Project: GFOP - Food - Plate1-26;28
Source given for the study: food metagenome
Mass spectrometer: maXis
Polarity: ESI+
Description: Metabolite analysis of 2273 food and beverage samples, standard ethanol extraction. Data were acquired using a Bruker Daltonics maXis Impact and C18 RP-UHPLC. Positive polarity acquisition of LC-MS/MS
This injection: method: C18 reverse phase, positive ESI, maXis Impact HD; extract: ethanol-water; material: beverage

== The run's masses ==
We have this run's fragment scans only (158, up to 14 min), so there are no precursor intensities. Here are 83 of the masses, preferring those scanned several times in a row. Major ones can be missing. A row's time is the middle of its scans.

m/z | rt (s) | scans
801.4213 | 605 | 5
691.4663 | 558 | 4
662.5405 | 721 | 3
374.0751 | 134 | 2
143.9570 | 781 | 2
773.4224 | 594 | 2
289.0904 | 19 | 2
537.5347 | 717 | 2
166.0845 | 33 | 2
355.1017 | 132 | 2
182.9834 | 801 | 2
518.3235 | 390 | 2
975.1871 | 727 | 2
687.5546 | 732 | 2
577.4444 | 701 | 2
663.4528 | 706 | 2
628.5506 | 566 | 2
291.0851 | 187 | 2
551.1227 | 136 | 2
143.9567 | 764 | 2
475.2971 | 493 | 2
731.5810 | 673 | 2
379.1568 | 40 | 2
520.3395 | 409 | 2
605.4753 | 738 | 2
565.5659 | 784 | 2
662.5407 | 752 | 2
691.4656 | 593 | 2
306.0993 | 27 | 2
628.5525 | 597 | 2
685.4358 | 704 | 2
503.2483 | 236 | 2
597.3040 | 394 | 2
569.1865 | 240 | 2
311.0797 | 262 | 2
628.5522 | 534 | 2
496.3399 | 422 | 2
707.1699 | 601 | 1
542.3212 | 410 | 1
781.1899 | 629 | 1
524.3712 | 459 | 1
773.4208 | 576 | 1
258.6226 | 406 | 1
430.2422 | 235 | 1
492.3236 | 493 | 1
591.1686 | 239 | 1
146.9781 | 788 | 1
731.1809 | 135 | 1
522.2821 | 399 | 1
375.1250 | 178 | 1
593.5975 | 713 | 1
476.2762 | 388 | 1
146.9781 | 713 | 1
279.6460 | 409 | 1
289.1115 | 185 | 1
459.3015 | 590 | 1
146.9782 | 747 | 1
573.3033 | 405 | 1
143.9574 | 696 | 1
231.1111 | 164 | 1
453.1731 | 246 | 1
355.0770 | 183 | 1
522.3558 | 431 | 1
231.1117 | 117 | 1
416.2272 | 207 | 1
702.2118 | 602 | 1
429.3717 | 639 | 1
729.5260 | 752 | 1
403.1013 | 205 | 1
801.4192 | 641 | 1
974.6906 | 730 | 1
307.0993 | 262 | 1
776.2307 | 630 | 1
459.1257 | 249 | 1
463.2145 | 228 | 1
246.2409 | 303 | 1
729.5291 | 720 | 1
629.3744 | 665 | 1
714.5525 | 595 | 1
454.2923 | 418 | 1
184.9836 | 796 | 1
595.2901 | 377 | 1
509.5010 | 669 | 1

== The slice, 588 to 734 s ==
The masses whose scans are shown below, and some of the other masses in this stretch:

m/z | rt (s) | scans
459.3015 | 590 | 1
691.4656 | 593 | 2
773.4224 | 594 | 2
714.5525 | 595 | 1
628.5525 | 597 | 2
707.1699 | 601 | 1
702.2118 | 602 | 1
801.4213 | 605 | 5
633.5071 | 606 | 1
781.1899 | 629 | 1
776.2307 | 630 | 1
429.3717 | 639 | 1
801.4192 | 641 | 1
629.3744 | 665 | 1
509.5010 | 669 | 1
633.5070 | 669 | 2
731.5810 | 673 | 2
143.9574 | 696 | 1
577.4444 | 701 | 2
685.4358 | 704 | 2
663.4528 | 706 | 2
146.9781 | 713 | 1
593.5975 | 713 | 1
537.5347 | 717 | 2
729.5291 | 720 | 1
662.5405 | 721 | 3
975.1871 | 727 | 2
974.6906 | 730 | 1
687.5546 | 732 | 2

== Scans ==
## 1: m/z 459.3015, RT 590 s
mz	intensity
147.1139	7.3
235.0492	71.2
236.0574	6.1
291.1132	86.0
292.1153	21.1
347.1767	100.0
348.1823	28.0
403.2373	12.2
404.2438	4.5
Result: Ion C28H44O3P+, likely [M+H]+ of C28H43O3P; structure open. Class: Benzene and substituted derivatives.
Assigned peaks: 235.0492 C12H12O3P+; 291.1132 C16H20O3P+ loss of C12H24; 403.2373 C24H36O3P+ loss of C4H8
Possible structures for C28H43O3P [M+H]+ (probability): bis(2,4-ditert-butylphenyl) hydrogen phosphite, CC(C)(C)c1ccc(OP(O)Oc2ccc(C(C)(C)C)cc2C(C)(C)C)c(C(C)(C)C)c1 (49%); bis(3,5-ditert-butylphenyl) hydrogen phosphite, CC(C)(C)c1cc(OP(O)Oc2cc(C(C)(C)C)cc(C(C)(C)C)c2)cc(C(C)(C)C)c1 (3%); bis(3,4-ditert-butylphenyl) hydrogen phosphite, CC(C)(C)c1ccc(OP(O)Oc2ccc(C(C)(C)C)c(C(C)(C)C)c2)cc1C(C)(C)C (3%); not listed (45%)

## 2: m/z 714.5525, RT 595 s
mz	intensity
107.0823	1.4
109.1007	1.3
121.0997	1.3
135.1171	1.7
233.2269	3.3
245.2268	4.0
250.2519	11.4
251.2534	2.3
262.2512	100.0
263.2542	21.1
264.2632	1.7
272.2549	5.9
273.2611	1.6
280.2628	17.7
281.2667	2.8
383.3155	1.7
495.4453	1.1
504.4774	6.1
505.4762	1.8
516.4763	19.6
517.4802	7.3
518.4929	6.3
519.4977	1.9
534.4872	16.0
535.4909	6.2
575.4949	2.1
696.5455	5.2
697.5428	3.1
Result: Composition C40H76NO9+; not identified further. Another ion of the same compound would help confirm this.
Assigned peaks: 250.2519 C17H32N+; 262.2512 C18H32N+; 272.2549 C16H34NO2+

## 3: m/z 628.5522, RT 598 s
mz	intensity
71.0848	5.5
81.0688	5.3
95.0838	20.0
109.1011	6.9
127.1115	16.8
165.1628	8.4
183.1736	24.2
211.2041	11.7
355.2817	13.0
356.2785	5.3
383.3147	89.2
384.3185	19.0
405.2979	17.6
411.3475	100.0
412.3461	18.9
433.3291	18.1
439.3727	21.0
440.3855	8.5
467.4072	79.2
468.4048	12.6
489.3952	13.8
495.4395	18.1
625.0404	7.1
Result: Level 3: TG 34:0 | C37H70O6 | [M+NH4]+.
Assigned peaks: 71.0848 C5H11+; 81.0688 C6H9+; 95.0838 C7H11+; 109.1011 C8H13+; 127.1115 C8H15O+; 165.1628 C12H21+; 183.1736 C12H23O+; 211.2041 C14H27O+; 355.2817 C21H39O4+; 439.3727 C27H51O4+ loss of C10H23NO2; 467.4072 C29H55O4+ loss of C8H19NO2; 495.4395 C34H57NO+•

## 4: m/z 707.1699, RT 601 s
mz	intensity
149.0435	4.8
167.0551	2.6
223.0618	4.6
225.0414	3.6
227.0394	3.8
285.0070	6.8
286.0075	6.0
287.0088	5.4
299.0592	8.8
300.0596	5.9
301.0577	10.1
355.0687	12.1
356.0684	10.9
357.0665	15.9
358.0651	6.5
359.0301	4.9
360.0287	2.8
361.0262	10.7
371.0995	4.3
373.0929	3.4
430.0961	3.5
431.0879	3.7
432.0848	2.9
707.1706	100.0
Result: Reads as siloxane background ion. This scan alone may not settle the call.

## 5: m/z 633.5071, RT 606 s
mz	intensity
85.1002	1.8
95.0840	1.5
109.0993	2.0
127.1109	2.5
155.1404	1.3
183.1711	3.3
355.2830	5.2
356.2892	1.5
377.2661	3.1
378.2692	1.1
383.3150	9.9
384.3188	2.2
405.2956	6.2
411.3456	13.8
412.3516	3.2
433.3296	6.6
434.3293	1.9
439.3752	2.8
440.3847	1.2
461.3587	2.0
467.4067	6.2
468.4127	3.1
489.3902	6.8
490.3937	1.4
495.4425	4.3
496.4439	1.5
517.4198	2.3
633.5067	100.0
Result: Low-mass fragments fit 127.1109 C8H15O+, 109.0993 C8H13+, 95.0840 C7H11+, 85.1002 C6H13+. No confident formula. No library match.

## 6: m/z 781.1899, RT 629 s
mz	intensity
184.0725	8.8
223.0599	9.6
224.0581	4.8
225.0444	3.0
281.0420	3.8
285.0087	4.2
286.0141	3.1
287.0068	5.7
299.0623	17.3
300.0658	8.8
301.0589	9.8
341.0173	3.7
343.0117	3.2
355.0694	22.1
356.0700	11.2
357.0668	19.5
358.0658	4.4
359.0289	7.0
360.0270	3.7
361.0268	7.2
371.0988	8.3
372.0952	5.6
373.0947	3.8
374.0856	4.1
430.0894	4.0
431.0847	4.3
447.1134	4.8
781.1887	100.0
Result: Reads as siloxane background ion.

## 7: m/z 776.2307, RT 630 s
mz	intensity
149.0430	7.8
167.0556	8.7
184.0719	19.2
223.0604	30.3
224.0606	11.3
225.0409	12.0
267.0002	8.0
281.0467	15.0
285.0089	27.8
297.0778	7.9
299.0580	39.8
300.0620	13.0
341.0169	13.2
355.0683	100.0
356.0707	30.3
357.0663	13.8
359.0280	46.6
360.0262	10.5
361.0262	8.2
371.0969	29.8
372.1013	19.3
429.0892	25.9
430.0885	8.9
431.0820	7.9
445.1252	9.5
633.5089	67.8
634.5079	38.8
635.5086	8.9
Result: Reads as siloxane background ion.

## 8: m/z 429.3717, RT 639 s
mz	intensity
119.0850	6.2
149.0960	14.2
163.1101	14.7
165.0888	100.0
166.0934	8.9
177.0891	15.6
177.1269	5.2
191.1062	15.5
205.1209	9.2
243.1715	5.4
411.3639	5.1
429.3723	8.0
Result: Composition C29H49O2+; not identified further. Class: Prenol lipids.
Assigned peaks: 119.0850 C9H11+; 163.1101 C11H15O+; 165.0888 C10H13O2+; 177.0891 C11H13O2+; 205.1209 C13H17O2+; 243.1715 C17H23O+ loss of C12H26O; 429.3723 precursor

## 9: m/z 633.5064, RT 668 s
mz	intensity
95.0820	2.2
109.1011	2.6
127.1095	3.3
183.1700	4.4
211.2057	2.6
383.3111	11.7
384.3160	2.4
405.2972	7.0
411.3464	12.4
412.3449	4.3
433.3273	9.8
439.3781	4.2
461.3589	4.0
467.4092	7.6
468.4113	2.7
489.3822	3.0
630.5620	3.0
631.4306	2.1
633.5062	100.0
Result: Best ion formula, uncertain: C39H69O6+. This scan alone may not settle the call.

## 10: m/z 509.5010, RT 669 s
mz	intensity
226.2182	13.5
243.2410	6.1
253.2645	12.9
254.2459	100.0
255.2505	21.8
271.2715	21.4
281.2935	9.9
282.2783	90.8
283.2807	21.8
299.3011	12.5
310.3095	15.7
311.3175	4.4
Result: Best ion formula, uncertain: C32H65N2O2+. This scan alone may not settle the call.

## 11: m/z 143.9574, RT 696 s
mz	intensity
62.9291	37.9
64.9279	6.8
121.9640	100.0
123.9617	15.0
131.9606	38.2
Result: Reads as inorganic or metal-containing ion.

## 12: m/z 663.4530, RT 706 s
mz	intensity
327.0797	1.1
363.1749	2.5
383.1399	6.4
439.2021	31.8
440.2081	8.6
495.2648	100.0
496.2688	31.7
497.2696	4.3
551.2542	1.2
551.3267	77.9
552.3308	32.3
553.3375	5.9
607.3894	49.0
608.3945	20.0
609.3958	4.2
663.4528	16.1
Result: Composition C42H64O4P+; not identified further. This scan alone may not settle the call.

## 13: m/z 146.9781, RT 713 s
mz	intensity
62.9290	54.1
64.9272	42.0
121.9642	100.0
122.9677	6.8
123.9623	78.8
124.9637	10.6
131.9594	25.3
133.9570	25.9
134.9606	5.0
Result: Reads as inorganic or metal-containing ion.

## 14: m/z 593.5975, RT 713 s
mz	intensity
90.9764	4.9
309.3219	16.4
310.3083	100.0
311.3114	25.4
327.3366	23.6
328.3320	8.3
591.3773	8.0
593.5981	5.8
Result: [M+H]+ of C38H76N2O2; probably CCCCCCCCCCCCCCCCCC(=O)NCCNC(=O)CCCCCCCCCCCCCCCCC or a near isomer. Class: Fatty Acyls.
Assigned peaks: 309.3219 C20H41N2+; 310.3083 C20H40NO+; 593.5981 precursor

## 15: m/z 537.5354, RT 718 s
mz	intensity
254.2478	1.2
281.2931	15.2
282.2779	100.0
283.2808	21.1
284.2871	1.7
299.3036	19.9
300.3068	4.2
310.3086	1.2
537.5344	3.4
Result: [M+H]+ of C34H68N2O2; a weak lead is N-[2-(hexadecanoylamino)ethyl]hexadecanamide, CCCCCCCCCCCCCCCC(=O)NCCNC(=O)CCCCCCCCCCCCCCC or something close to it. Class: Fatty Acyls.
Assigned peaks: 281.2931 C18H37N2+; 282.2779 C18H36NO+; 299.3036 C18H39N2O+; 537.5344 precursor

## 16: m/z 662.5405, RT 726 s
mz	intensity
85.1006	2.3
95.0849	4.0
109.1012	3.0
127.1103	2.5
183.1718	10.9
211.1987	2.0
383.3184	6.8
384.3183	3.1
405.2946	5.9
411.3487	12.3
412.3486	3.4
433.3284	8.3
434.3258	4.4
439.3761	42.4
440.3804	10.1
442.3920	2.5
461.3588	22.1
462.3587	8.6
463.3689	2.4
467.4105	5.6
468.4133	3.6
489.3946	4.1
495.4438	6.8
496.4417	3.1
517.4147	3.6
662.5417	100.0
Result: Low-mass fragments fit 95.0849 C7H11+, 85.1006 C6H13+. No confident formula. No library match.

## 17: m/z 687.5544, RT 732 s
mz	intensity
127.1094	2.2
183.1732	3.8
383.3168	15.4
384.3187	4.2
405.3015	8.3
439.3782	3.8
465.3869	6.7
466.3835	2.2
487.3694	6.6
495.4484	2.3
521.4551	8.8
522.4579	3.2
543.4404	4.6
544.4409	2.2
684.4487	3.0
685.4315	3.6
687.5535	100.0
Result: Best ion formula, uncertain: C43H75O6+. This scan alone may not settle the call.

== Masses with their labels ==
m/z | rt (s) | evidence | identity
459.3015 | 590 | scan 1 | probably C28H43O3P [M+H]+
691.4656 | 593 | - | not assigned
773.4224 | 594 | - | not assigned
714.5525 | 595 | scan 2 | probably C40H76NO9+
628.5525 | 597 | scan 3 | TG 34:0, C37H70O6 [M+NH4]+
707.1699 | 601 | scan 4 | probably a siloxane background ion
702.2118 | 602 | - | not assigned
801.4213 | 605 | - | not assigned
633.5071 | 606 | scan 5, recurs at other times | not assigned (perhaps background, or a peak's tail)
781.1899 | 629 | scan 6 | probably a siloxane background ion
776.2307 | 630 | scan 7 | probably a siloxane background ion
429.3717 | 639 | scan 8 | C29H49O2+
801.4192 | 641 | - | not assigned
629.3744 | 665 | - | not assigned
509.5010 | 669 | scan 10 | tentatively C32H65N2O2+
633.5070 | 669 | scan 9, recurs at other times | tentatively C39H69O6+ (perhaps background, or a peak's tail)
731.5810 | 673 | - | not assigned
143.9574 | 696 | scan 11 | probably an inorganic or metal-containing ion
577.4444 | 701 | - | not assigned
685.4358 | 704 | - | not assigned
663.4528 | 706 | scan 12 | probably C42H64O4P+
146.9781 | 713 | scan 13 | probably an inorganic or metal-containing ion
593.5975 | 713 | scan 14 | likely CCCCCCCCCCCCCCCCCC(=O)NCCNC(=O)CCCCCCCCCCCCCCCCC or an isomer, C38H76N2O2 [M+H]+, usually a lab contaminant
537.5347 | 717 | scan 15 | tentatively N-[2-(hexadecanoylamino)ethyl]hexadecanamide or an isomer, C34H68N2O2 [M+H]+, usually a lab contaminant
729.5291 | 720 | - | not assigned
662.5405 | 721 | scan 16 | not assigned
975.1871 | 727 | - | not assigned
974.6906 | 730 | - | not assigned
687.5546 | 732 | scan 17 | tentatively C43H75O6+